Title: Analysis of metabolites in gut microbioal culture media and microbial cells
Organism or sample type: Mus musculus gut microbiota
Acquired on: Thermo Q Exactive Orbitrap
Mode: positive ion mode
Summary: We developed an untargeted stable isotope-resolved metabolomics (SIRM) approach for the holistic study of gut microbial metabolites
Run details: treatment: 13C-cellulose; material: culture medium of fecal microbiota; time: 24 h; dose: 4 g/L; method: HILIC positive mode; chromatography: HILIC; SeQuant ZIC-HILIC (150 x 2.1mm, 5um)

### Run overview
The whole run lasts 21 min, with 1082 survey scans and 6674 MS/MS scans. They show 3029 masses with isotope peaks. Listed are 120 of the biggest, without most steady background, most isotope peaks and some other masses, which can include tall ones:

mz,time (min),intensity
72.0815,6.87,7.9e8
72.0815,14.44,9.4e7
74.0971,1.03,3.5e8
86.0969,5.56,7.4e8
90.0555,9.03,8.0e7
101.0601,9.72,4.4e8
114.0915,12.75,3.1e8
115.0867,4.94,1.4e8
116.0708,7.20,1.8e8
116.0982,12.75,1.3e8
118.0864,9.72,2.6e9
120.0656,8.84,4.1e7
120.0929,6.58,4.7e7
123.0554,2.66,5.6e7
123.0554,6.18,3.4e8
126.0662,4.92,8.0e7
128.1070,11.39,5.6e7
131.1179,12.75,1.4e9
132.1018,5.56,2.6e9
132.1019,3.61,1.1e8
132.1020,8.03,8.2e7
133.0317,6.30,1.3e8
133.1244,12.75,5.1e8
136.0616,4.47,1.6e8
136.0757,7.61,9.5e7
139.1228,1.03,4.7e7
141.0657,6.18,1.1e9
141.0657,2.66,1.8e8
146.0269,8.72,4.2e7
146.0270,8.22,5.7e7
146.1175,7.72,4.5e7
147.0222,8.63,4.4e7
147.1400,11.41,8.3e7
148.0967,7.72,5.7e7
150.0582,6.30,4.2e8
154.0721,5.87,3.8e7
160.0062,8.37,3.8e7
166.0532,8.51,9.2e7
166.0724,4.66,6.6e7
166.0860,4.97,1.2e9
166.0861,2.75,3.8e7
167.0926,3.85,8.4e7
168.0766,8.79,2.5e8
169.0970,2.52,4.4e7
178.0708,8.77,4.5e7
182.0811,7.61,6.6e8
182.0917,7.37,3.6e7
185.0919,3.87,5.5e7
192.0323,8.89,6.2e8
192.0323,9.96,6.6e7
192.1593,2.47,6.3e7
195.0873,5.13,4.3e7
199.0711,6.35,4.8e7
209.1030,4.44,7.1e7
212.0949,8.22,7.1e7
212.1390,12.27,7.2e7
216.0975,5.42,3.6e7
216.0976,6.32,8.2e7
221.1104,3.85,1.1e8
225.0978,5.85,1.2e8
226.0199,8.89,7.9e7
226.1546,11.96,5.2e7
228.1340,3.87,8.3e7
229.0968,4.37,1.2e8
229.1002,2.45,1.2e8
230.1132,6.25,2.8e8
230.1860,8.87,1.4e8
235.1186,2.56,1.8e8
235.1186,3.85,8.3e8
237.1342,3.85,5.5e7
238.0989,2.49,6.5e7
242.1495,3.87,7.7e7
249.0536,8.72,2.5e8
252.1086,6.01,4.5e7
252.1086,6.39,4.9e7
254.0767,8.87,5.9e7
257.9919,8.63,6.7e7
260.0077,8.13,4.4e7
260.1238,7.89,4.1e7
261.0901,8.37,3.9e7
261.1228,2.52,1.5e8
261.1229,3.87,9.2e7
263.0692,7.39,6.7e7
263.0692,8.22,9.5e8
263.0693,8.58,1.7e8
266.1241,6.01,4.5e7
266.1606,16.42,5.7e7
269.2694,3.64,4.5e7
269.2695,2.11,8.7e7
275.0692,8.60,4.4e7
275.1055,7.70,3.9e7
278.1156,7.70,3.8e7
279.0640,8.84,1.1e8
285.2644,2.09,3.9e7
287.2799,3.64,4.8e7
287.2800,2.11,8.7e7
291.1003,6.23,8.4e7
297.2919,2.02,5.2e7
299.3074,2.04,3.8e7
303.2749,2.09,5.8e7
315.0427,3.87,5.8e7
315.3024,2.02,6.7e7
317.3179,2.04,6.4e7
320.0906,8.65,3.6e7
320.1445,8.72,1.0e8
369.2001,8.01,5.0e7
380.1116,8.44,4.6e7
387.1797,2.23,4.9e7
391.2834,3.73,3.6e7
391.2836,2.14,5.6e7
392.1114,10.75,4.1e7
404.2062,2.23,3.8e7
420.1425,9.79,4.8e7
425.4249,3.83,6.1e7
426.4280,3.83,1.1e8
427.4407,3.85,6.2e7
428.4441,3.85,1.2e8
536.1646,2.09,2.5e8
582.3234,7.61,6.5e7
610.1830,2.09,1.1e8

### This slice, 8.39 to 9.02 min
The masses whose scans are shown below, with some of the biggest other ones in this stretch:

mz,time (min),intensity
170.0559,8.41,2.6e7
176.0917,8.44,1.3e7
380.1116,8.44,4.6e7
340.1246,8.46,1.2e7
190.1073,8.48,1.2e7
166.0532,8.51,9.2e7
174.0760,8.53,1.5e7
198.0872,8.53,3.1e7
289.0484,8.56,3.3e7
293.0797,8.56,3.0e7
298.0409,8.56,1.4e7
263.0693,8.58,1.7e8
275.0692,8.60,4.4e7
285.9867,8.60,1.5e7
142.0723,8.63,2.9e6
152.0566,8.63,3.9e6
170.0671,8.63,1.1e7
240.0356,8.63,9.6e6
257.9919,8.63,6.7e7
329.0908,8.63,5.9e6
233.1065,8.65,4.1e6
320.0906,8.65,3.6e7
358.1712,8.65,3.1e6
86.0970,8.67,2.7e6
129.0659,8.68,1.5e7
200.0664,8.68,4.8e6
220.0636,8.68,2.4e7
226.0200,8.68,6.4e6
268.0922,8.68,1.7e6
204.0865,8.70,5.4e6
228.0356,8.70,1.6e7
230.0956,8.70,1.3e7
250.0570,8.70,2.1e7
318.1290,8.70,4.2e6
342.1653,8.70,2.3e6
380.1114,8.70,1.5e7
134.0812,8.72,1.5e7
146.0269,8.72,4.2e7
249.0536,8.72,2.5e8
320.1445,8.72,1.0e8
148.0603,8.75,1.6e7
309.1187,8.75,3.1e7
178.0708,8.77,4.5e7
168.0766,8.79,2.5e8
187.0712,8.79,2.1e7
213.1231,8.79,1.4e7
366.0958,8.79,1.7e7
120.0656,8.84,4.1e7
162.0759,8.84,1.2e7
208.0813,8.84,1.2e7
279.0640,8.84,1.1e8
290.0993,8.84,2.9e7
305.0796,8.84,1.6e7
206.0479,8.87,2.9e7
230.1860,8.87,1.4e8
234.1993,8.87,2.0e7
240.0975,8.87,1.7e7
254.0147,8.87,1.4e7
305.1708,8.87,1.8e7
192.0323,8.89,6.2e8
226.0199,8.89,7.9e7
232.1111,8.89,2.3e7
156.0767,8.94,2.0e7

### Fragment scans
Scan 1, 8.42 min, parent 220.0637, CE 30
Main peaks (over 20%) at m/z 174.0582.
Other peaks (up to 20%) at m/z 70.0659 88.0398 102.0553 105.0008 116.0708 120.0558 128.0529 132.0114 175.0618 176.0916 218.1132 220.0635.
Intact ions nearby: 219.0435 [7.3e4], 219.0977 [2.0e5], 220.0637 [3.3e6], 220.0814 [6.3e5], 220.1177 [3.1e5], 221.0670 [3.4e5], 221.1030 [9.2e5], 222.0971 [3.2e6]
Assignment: Likely formula C8H13NO4S ([M+H]+, ion C8H14NO4S+). Class: Carboxylic acids and derivatives.
Chance of each structure for C8H13NO4S [M+H]+: CC1(C)SCC(C(=O)O)NC1C(=O)O (in silico), p=0.12 | CCC(C(=O)O)C1NC(C(=O)O)CS1 (in silico), p=0.03 | none of these, p=0.85
Fragment ions: m/z 70.0659 C4H8N+ (loss of C4H6O4S) | m/z 88.0398 C3H6NO2+ (loss of C5H8O2S) | m/z 102.0553 C4H8NO2+ (loss of C4H6O2S) | m/z 105.0008 C3H5O2S+ (loss of C5H9NO2) | m/z 116.0708 C5H10NO2+ (loss of C3H4O2S) | m/z 128.0529 C6H10NS+ (loss of C2H4O4) | m/z 132.0114 C4H6NO2S+ (loss of C4H8O2) | m/z 174.0582 C7H12NO2S+ (loss of CH2O2) | m/z 176.0916 C7H14NO4+ (loss of CS) | m/z 220.0635 precursor

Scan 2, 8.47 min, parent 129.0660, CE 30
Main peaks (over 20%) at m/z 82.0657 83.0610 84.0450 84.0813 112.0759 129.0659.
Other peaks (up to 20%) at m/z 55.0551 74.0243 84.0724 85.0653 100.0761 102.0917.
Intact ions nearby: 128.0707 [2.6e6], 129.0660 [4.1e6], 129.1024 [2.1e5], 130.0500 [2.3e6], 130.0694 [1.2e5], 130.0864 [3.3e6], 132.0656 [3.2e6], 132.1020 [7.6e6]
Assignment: [M+H-H2O]+ of C5H10N2O3, probably Glutamine, NC(=O)CCC(N)C(=O)O. Class: Carboxylic acids and derivatives.
Chance of each structure for C5H10N2O3 [M+H-H2O]+: Glutamine, NC(=O)CCC(N)C(=O)O, p=0.83 | none of these, p=0.17
Fragment ions: m/z 55.0551 C4H7+ (loss of CH2N2O2) | m/z 74.0243 C2H4NO2+ (loss of C3H5N) | m/z 83.0610 C4H7N2+ (loss of CH2O2) | m/z 84.0450 C4H6NO+ (loss of CH3NO) | m/z 129.0659 precursor

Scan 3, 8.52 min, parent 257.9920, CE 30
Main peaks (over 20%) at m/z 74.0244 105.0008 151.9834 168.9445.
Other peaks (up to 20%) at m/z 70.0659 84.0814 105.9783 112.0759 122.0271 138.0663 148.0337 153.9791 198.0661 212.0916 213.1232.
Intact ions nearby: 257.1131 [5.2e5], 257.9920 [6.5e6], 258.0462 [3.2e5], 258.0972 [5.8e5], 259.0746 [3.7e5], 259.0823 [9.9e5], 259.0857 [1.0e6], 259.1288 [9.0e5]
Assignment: Likely formula C6H11NO4S3 ([M+H]+, ion C6H12NO4S3+). Class: Carboxylic acids and derivatives.
Chance of each structure for C6H11NO4S3 [M+H]+: NC(CSSSCCC(=O)O)C(=O)O (in silico), p=0.13 | none of these, p=0.87
Fragment ions: m/z 70.0659 C4H8N+ (loss of C2H4O4S3) | m/z 74.0244 C2H4NO2+ (loss of C4H8O2S3) | m/z 84.0814 C5H10N+ (loss of CH2O4S3) | m/z 105.0008 C3H5O2S+ (loss of C3H7NO2S2) | m/z 105.9783 C2H4NS2+ (loss of C4H8O4S) | m/z 112.0759 C6H10NO+ (loss of H2O3S3) | m/z 122.0271 C3H8NO2S+ (loss of C3H4O2S2) | m/z 151.9834 C3H6NO2S2+ (loss of C3H6O2S) | m/z 153.9791 C6H4NS2+ | m/z 168.9445 C3H5O2S3+ (loss of C3H7NO2)

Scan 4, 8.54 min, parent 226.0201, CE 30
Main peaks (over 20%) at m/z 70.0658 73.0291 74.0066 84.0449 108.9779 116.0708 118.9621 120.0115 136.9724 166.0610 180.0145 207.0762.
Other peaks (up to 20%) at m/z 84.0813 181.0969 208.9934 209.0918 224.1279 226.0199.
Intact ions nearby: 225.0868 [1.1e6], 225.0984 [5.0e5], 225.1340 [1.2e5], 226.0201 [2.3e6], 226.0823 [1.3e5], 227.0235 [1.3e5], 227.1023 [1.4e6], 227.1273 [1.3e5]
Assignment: Likely formula C6H11NO4S2 ([M+H]+, ion C6H12NO4S2+). Class: Carboxylic acids and derivatives.
Chance of each structure for C6H11NO4S2 [M+H]+: 2-amino-3-(2-formyloxyethyldisulfanyl)propanoic acid, NC(CSSCCOC=O)C(=O)O, p=0.15 | 2-amino-3-(2-carboxyethyldisulfanyl)propanoic acid, NC(CSSCCC(=O)O)C(=O)O (in silico), p=0.06 | 2-amino-3-(1-carboxyethyldisulfanyl)propanoic acid, CC(SSCC(N)C(=O)O)C(=O)O, p=0.05 | none of these, p=0.74
Fragment ions: m/z 70.0658 C4H8N+ (loss of C2H4O4S2) | m/z 73.0291 C3H5O2+ (loss of C3H7NO2S2) | m/z 74.0066 C2H4NS+ (loss of C4H8O4S) | m/z 84.0449 C4H6NO+ (loss of C2H6O3S2) | m/z 84.0813 C5H10N+ (loss of CH2O4S2) | m/z 108.9779 C2H5OS2+ (loss of C4H7NO3) | m/z 116.0708 C5H10NO2+ (loss of CH2O2S2) | m/z 118.9621 C3H3OS2+ (loss of C3H9NO3) | m/z 120.0115 C3H6NO2S+ (loss of C3H6O2S) | m/z 136.9724 C3H5O2S2+ (loss of C3H7NO2) | m/z 180.0145 C5H10NO2S2+ (loss of CH2O2) | m/z 208.9934 C6H9O4S2+ (loss of NH3) | m/z 226.0199 precursor

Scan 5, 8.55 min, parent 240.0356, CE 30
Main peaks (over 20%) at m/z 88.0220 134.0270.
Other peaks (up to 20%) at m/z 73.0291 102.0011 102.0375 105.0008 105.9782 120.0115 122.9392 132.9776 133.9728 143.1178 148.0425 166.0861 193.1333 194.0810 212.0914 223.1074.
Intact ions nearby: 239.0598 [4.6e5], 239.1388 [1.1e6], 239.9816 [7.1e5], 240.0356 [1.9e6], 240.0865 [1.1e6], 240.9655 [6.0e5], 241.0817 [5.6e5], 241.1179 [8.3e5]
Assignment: Tentative composition C7H14NO4S2+. The spectrum may be mixed.
Chance of each structure for C7H13NO4S2 [M+H]+: 2-amino-4-(2-carboxyethyldisulfanyl)butanoic acid, NC(CCSSCCC(=O)O)C(=O)O, p=0.20 | none of these, p=0.80
Fragment ions: m/z 73.0291 C3H5O2+ (loss of C4H9NO2S2) | m/z 88.0220 C3H6NS+ (loss of C4H8O4S) | m/z 102.0011 C3H4NOS+ (loss of C4H10O3S) | m/z 102.0375 C4H8NS+ (loss of C3H6O4S) | m/z 105.0008 C3H5O2S+ (loss of C4H9NO2S) | m/z 105.9782 C2H4NS2+ (loss of C5H10O4) | m/z 120.0115 C3H6NO2S+ (loss of C4H8O2S) | m/z 132.9776 C4H5OS2+ (loss of C3H9NO3) | m/z 133.9728 C3H4NOS2+ (loss of C4H10O3) | m/z 134.0270 C4H8NO2S+ (loss of C3H6O2S) | m/z 148.0425 C5H10NO2S+ (loss of C2H4O2S)

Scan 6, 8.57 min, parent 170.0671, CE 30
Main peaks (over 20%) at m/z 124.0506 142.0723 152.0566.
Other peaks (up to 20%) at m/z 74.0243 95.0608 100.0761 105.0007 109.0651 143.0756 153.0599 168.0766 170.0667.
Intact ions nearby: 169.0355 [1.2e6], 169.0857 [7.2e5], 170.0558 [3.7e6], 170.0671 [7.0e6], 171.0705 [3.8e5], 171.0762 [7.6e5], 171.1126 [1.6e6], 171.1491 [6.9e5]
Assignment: Likely formula C5H7N5O2 ([M+H]+, ion C5H8N5O2+).
Fragment ions: m/z 74.0243 C2H4NO2+ (loss of C3H4N4) | m/z 152.0566 C5H6N5O+ (loss of H2O) | m/z 170.0667 precursor

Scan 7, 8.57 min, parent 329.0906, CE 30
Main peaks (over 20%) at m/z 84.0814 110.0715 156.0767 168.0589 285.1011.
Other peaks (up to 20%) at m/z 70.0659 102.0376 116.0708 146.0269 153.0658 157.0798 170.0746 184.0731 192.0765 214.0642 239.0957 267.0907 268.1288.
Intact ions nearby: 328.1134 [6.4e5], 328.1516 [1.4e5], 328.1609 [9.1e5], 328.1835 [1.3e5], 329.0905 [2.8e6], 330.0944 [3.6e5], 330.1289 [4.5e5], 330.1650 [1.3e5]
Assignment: Likely formula C12H16N4O5S ([M+H]+, ion C12H17N4O5S+). Class: Carboxylic acids and derivatives.
Chance of each structure for C12H16N4O5S [M+H]+: O=C(O)C(Cc1cnc[nH]1)NC(=O)C1CSCC(C(=O)O)N1 (in silico), p=0.12 | none of these, p=0.88
Fragment ions: m/z 70.0659 C4H8N+ | m/z 84.0814 C5H10N+ | m/z 102.0376 C4H8NS+ | m/z 110.0715 C5H8N3+ | m/z 116.0708 C5H10NO2+ | m/z 146.0269 C5H8NO2S+ (loss of C7H9N3O3) | m/z 153.0658 C7H9N2O2+ (loss of C5H8N2O3S) | m/z 156.0767 C6H10N3O2+ (loss of C6H7NO3S) | m/z 168.0589 C7H10N3S+ (loss of C5H7NO5) | m/z 170.0746 C7H12N3S+ (loss of C5H5NO5) | m/z 192.0765 C9H10N3O2+ (loss of C3H7NO3S) | m/z 214.0642 C8H12N3O2S+ (loss of C4H5NO3) | m/z 239.0957 C10H15N4OS+ (loss of C2H2O4) | m/z 267.0907 C11H15N4O2S+ (loss of CH2O3) | m/z 285.1011 C11H17N4O3S+ (loss of CO2)

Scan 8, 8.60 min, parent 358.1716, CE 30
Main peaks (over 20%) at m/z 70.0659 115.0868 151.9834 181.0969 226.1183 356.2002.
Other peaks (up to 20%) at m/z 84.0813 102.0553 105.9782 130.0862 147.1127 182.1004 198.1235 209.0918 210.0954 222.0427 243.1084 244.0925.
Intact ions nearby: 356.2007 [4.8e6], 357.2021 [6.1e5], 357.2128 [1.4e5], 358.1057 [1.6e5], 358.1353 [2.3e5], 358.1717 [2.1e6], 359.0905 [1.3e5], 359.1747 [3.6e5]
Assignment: [M+H]+ of C14H23N5O6; a weak lead is Pro-Gln-Asn, NC(=O)CCC(NC(=O)C1CCCN1)C(=O)NC(CC(N)=O)C(=O)O or something close to it.
Chance of each structure for C14H23N5O6 [M+H]+: Pro-Gln-Asn, NC(=O)CCC(NC(=O)C1CCCN1)C(=O)NC(CC(N)=O)C(=O)O, p=0.30 | none of these, p=0.70
Fragment ions: m/z 70.0659 C4H8N+ | m/z 84.0813 C5H10N+ | m/z 102.0553 C4H8NO2+ | m/z 105.9782 CNO5+ | m/z 115.0868 C5H11N2O+ | m/z 130.0862 C6H12NO2+ | m/z 147.1127 C6H15N2O2+ | m/z 181.0969 C9H13N2O2+ (loss of C5H11N3O4) | m/z 198.1235 C9H16N3O2+ (loss of C5H8N2O4) | m/z 209.0918 C10H13N2O3+ (loss of C4H11N3O3) | m/z 226.1183 C10H16N3O3+ (loss of C4H8N2O3) | m/z 243.1084 C9H15N4O4+ (loss of C5H9NO2) | m/z 244.0925 C9H14N3O5+ (loss of C5H10N2O)

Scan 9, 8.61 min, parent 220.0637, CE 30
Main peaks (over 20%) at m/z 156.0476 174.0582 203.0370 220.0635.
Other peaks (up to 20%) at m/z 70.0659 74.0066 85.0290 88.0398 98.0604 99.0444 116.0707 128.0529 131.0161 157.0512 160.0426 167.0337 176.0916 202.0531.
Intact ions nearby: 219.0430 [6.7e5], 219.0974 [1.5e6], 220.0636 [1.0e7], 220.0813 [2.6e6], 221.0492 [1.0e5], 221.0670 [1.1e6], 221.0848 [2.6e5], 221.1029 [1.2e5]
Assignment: Likely formula C8H13NO4S ([M+H]+, ion C8H14NO4S+). Class: Carboxylic acids and derivatives.
Chance of each structure for C8H13NO4S [M+H]+: O=C(O)CCCC1NC(C(=O)O)CS1 (in silico), p=0.13 | none of these, p=0.87
Fragment ions: m/z 70.0659 C4H8N+ (loss of C4H6O4S) | m/z 74.0066 C2H4NS+ (loss of C6H10O4) | m/z 85.0290 C4H5O2+ (loss of C4H9NO2S) | m/z 88.0398 C3H6NO2+ (loss of C5H8O2S) | m/z 98.0604 C5H8NO+ (loss of C3H6O3S) | m/z 99.0444 C5H7O2+ (loss of C3H7NO2S) | m/z 116.0707 C5H10NO2+ (loss of C3H4O2S) | m/z 128.0529 C6H10NS+ (loss of C2H4O4) | m/z 131.0161 C5H7O2S+ (loss of C3H7NO2) | m/z 156.0476 C7H10NOS+ (loss of CH2O2 + H2O) | m/z 160.0426 C6H10NO2S+ (loss of C2H4O2) | m/z 174.0582 C7H12NO2S+ (loss of CH2O2) | m/z 176.0916 C7H14NO4+ (loss of CS) | m/z 202.0531 C8H12NO3S+ (loss of H2O) | m/z 203.0370 C8H11O4S+ (loss of NH3) | m/z 220.0635 precursor

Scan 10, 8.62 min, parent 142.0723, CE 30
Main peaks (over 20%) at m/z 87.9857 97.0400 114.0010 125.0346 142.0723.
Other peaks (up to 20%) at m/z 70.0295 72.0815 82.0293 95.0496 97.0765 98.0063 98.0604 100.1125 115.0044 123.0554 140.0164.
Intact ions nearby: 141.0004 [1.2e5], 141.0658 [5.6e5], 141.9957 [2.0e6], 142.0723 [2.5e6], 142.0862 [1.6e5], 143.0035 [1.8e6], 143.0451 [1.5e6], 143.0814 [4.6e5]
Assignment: The ion is C4H8N5O+. Possibly formed in the source.

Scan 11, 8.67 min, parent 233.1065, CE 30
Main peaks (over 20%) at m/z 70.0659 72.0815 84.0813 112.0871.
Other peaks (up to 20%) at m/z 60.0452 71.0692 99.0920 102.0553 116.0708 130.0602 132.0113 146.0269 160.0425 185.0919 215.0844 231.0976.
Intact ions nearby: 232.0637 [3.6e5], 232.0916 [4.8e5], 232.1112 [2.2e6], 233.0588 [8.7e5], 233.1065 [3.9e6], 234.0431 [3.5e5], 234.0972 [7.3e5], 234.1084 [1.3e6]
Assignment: By mass alone: 116.0708 C5H10NO2+, 102.0553 C4H8NO2+, 99.0920 C5H11N2+, 84.0813 C5H10N+, 72.0815 C4H10N+, 70.0659 C4H8N+. No confident formula. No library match.

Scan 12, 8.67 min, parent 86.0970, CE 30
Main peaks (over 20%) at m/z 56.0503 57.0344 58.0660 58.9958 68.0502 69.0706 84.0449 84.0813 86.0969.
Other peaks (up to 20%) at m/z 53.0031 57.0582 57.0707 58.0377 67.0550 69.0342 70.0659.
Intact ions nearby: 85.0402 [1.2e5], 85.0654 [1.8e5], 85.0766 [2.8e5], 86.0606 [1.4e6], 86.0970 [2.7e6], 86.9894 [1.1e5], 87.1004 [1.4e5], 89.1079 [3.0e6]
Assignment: Tentative composition C5H12N+. Possibly formed in the source.

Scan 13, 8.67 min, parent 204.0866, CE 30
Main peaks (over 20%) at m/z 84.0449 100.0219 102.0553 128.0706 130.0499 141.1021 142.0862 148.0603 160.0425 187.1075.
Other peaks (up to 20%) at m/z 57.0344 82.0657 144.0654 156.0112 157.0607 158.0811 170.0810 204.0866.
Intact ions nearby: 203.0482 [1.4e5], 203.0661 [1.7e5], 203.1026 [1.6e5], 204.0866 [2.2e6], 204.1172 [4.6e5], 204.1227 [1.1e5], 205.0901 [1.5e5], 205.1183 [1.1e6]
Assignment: Likely formula C8H13NO5 ([M+H]+, ion C8H14NO5+). Class: Carboxylic acids and derivatives.
Chance of each structure for C8H13NO5 [M+H]+: 2-(propanoylamino)pentanedioic acid, CCC(=O)NC(CCC(=O)O)C(=O)O, p=0.12 | none of these, p=0.88
Fragment ions: m/z 57.0344 C3H5O+ (loss of C5H9NO4) | m/z 82.0657 C5H8N+ (loss of C3H6O5) | m/z 84.0449 C4H6NO+ (loss of C4H8O4) | m/z 102.0553 C4H8NO2+ (loss of C4H6O3) | m/z 128.0706 C6H10NO2+ (loss of C2H4O3) | m/z 130.0499 C5H8NO3+ (loss of C3H6O2) | m/z 142.0862 C7H12NO2+ (loss of CH2O3) | m/z 144.0654 C6H10NO3+ (loss of C2H4O2) | m/z 148.0603 C5H10NO4+ (loss of C3H4O) | m/z 158.0811 C7H12NO3+ (loss of CH2O2) | m/z 204.0866 precursor

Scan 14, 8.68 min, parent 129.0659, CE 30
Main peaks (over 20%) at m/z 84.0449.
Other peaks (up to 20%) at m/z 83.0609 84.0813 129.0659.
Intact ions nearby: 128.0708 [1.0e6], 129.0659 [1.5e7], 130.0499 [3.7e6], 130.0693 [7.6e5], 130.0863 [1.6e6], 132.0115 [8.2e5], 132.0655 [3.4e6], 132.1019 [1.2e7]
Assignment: [M+H-H2O]+ of C5H10N2O3, probably Glutamine, NC(=O)CCC(N)C(=O)O. Class: Carboxylic acids and derivatives.
Chance of each structure for C5H10N2O3 [M+H-H2O]+: Glutamine, NC(=O)CCC(N)C(=O)O, p=0.86 | none of these, p=0.14
Fragment ions: m/z 83.0609 C4H7N2+ (loss of CH2O2) | m/z 84.0449 C4H6NO+ (loss of CH3NO) | m/z 129.0659 precursor

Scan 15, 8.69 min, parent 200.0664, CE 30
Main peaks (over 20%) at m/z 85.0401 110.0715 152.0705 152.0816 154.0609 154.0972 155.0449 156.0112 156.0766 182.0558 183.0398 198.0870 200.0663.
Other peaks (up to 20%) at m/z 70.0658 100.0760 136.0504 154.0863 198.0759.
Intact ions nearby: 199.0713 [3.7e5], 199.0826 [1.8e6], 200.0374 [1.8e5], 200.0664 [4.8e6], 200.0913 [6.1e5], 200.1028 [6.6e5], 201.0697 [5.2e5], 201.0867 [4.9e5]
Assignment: Likely formula C7H9N3O4 ([M+H]+, ion C7H10N3O4+).
Fragment ions: m/z 70.0658 C4H8N+ (loss of C3H2N2O4) | m/z 85.0401 C3H5N2O+ (loss of C4H5NO3) | m/z 100.0760 C5H10NO+ (loss of C2N2O3) | m/z 110.0715 C5H8N3+ (loss of C2H2O4) | m/z 136.0504 C6H6N3O+ (loss of CH2O2 + H2O) | m/z 154.0609 C6H8N3O2+ (loss of CH2O2) | m/z 155.0449 C6H7N2O3+ (loss of CH3NO) | m/z 156.0766 C6H10N3O2+ (loss of CO2) | m/z 182.0558 C7H8N3O3+ (loss of H2O) | m/z 183.0398 C7H7N2O4+ (loss of NH3) | m/z 200.0663 precursor

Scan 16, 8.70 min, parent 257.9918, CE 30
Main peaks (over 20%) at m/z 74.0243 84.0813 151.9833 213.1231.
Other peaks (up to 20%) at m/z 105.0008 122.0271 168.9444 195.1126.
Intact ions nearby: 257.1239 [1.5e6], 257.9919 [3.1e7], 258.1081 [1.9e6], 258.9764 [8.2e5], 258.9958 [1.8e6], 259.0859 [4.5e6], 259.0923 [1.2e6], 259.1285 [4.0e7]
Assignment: Likely formula C6H11NO4S3 ([M+H]+, ion C6H12NO4S3+). Class: Carboxylic acids and derivatives.
Chance of each structure for C6H11NO4S3 [M+H]+: NC(CSSSCCC(=O)O)C(=O)O (in silico), p=0.13 | none of these, p=0.87
Fragment ions: m/z 74.0243 C2H4NO2+ (loss of C4H8O2S3) | m/z 84.0813 C5H10N+ (loss of CH2O4S3) | m/z 105.0008 C3H5O2S+ (loss of C3H7NO2S2) | m/z 122.0271 C3H8NO2S+ (loss of C3H4O2S2) | m/z 151.9833 C3H6NO2S2+ (loss of C3H6O2S) | m/z 168.9444 C3H5O2S3+ (loss of C3H7NO2)

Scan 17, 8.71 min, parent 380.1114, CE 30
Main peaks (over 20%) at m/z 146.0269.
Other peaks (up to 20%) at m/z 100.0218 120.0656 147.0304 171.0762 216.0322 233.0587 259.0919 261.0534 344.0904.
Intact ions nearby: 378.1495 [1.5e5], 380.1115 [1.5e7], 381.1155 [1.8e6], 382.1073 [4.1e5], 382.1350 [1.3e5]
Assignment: Likely formula C13H21N3O8S ([M+H]+, ion C13H22N3O8S+).
Fragment ions: m/z 100.0218 C4H6NS+ | m/z 120.0656 C4H10NO3+ | m/z 146.0269 C5H8NO2S+ | m/z 171.0762 C7H11N2O3+ | m/z 216.0322 C8H10NO4S+ (loss of C5H12N2O4) | m/z 233.0587 C8H13N2O4S+ (loss of C5H9NO4) | m/z 259.0919 C10H15N2O6+ (loss of C3H7NO2S) | m/z 261.0534 C9H13N2O5S+ (loss of C4H9NO3) | m/z 344.0904 C13H18N3O6S+ (loss of 2 H2O)

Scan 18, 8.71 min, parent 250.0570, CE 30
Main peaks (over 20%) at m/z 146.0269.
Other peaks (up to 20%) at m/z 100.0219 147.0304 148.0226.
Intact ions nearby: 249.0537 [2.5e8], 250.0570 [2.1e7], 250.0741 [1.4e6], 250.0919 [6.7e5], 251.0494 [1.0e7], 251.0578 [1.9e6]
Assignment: Likely formula C8H12N2O5S ([M+H]+, ion C8H13N2O5S+). Class: Carboxylic acids and derivatives. The selected precursor is its M+1 isotope peak.

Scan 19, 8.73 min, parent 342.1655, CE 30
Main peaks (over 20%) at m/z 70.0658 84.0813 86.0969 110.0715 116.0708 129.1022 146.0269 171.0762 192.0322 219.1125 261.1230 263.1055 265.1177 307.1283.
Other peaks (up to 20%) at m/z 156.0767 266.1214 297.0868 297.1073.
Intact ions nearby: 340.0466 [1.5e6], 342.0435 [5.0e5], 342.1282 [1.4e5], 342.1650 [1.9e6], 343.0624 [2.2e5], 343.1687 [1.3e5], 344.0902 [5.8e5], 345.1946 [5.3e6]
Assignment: Tentative composition C15H24N3O6+. This spectrum alone may not be enough to confirm it.
Fragment ions: m/z 70.0658 C4H8N+ | m/z 84.0813 C5H10N+ | m/z 86.0969 C5H12N+ | m/z 110.0715 C5H8N3+ | m/z 116.0708 C5H10NO2+ | m/z 129.1022 C6H13N2O+ | m/z 156.0767 C6H10N3O2+ (loss of C9H14O4) | m/z 171.0762 C7H11N2O3+ (loss of C8H13NO3) | m/z 219.1125 C12H15N2O2+ (loss of C3H9NO4) | m/z 261.1230 C14H17N2O3+ | m/z 265.1177 C13H17N2O4+ (loss of C2H7NO2) | m/z 297.1073 C13H17N2O6+ (loss of C2H7N) | m/z 307.1283 C15H19N2O5+ (loss of H2O + NH3)

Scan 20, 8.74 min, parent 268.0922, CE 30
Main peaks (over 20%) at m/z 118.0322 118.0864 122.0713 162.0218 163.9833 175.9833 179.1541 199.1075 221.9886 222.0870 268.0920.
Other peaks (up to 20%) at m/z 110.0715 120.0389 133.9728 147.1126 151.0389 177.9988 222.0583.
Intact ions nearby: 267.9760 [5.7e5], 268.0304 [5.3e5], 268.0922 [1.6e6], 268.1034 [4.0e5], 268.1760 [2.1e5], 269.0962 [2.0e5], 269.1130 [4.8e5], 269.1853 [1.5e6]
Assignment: Losses from the precursor: CH2O2 to 222.0870. By mass alone: 122.0713 C6H8N3+, 118.0864 C5H12NO2+. No confident formula. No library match. The spectrum may be mixed.

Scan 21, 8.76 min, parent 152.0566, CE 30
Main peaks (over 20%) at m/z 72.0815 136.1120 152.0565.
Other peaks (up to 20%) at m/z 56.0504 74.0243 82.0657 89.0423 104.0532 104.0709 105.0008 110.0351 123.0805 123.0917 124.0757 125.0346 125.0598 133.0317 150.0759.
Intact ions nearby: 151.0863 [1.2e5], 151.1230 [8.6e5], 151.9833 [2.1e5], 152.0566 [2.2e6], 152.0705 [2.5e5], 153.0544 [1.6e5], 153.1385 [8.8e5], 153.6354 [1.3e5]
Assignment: Comes out with scan 6, and the two masses fit one molecule, C5H7N5O2, as [M+H]+ there and [M+H-H2O]+ here. That would make the ion C5H6N5O+.

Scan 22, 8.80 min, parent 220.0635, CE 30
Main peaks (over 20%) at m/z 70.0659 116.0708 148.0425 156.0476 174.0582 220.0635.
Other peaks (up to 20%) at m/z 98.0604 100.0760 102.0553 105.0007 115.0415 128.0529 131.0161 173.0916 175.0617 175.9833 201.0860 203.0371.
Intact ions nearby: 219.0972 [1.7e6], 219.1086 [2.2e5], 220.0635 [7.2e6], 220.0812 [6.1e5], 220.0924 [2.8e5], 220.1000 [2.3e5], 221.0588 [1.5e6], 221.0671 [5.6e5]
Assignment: Likely formula C8H13NO4S ([M+H]+, ion C8H14NO4S+). Class: Carboxylic acids and derivatives.
Fragment ions: m/z 70.0659 C4H8N+ (loss of C4H6O4S) | m/z 98.0604 C5H8NO+ (loss of C3H6O3S) | m/z 100.0760 C5H10NO+ (loss of C3H4O3S) | m/z 102.0553 C4H8NO2+ (loss of C4H6O2S) | m/z 105.0007 C3H5O2S+ (loss of C5H9NO2) | m/z 115.0415 C8H5N+• | m/z 116.0708 C5H10NO2+ (loss of C3H4O2S) | m/z 128.0529 C6H10NS+ (loss of C2H4O4) | m/z 131.0161 C5H7O2S+ (loss of C3H7NO2) | m/z 148.0425 C5H10NO2S+ (loss of C3H4O2) | m/z 156.0476 C7H10NOS+ (loss of CH2O2 + H2O) | m/z 174.0582 C7H12NO2S+ (loss of CH2O2) | m/z 203.0371 C8H11O4S+ (loss of NH3) | m/z 220.0635 precursor

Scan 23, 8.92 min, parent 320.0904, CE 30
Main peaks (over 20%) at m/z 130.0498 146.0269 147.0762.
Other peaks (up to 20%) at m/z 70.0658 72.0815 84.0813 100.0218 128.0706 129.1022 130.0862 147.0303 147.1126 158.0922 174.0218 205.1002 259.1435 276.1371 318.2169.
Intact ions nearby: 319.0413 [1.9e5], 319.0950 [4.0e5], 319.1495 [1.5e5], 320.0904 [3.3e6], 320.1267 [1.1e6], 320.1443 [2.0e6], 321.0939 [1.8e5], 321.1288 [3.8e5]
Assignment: Likely formula C11H17N3O6S ([M+H]+, ion C11H18N3O6S+). Class: Carboxylic acids and derivatives.
Fragment ions: m/z 70.0658 C4H8N+ | m/z 72.0815 C4H10N+ | m/z 84.0813 C5H10N+ | m/z 100.0218 C4H6NS+ | m/z 128.0706 C6H10NO2+ (loss of C5H8N2O4S) | m/z 129.1022 C6H13N2O+ (loss of C5H5NO5S) | m/z 130.0498 C5H8NO3+ (loss of C6H10N2O3S) | m/z 130.0862 C6H12NO2+ (loss of C5H6N2O4S) | m/z 146.0269 C5H8NO2S+ (loss of C6H10N2O4) | m/z 147.0762 C5H11N2O3+ (loss of C6H7NO3S) | m/z 147.1126 C6H15N2O2+ (loss of C5H3NO4S) | m/z 158.0922 C6H12N3O2+ (loss of C5H6O4S) | m/z 174.0218 C6H8NO3S+ (loss of C5H10N2O3) | m/z 205.1002 C8H17N2O2S+ (loss of C3HNO4)

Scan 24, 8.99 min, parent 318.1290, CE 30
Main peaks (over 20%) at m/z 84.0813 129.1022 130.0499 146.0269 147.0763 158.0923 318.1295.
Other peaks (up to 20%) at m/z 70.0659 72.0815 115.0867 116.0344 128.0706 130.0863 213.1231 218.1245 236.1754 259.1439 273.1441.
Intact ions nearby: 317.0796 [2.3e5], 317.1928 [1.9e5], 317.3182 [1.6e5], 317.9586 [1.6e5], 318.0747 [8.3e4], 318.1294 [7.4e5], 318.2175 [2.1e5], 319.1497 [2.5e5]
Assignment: By mass alone: 158.0923 C6H12N3O2+, 147.0763 C5H11N2O3+, 130.0499 C5H8NO3+, 116.0344 C4H6NO3+, 115.0867 C5H11N2O+, 84.0813 C5H10N+, 72.0815 C4H10N+, 70.0659 C4H8N+. No confident formula. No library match.

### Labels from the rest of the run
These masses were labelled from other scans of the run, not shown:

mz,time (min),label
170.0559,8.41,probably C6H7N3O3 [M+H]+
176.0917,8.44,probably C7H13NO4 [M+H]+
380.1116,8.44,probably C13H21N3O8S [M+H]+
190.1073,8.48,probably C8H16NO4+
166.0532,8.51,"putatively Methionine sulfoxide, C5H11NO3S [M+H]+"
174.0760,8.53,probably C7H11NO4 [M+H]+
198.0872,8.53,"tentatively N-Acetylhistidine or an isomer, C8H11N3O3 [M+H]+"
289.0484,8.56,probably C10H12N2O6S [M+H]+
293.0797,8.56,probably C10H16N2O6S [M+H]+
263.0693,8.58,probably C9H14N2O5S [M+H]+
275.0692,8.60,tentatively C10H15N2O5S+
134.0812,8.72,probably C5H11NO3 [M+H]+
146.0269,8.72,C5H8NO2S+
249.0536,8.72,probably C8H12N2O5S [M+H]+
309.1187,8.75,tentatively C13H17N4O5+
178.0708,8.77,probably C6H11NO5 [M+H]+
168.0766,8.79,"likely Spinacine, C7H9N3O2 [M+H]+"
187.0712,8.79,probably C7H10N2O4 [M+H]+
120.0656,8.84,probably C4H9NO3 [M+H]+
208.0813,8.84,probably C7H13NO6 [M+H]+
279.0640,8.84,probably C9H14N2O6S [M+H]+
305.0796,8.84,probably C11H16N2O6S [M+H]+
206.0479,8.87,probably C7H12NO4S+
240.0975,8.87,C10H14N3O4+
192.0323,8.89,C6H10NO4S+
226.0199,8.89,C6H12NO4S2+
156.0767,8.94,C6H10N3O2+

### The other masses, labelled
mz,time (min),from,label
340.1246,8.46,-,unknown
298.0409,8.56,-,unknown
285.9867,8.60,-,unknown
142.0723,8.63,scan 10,probably C4H8N5O+
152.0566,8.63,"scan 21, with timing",probably [M+H-H2O]+ of the molecule that gives 170.0671 (C5H7N5O2)
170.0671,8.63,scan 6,probably C5H7N5O2 [M+H]+
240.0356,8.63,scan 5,tentatively C7H14NO4S2+ (the spectrum may be mixed)
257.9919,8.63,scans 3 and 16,probably C6H11NO4S3 [M+H]+
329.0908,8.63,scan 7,probably C12H16N4O5S [M+H]+
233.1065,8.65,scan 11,unknown
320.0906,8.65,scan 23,probably C11H17N3O6S [M+H]+
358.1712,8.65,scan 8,"tentatively Pro-Gln-Asn or an isomer, C14H23N5O6 [M+H]+"
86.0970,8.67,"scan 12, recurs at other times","tentatively C5H12N+ (perhaps background, or a peak's tail)"
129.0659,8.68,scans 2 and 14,"likely Glutamine, C5H10N2O3 [M+H-H2O]+"
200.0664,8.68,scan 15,probably C7H9N3O4 [M+H]+
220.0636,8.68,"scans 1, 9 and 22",probably C8H13NO4S [M+H]+
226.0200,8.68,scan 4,probably C6H11NO4S2 [M+H]+
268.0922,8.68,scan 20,unknown
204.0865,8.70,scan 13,probably C8H13NO5 [M+H]+
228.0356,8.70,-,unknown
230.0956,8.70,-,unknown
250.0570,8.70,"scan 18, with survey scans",probably an isotope peak of 249.0536
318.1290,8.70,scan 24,unknown
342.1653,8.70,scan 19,tentatively C15H24N3O6+
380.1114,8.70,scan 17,probably C13H21N3O8S [M+H]+
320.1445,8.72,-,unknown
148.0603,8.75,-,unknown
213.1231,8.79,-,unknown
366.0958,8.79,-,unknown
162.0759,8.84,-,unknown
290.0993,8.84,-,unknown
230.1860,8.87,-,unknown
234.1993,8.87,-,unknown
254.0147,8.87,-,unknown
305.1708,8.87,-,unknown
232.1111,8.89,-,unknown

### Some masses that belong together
- At 8.63 min, 2 masses probably come from one molecule, C5H7N5O2: 170.0671 [M+H]+ and 152.0566 [M+H-H2O]+.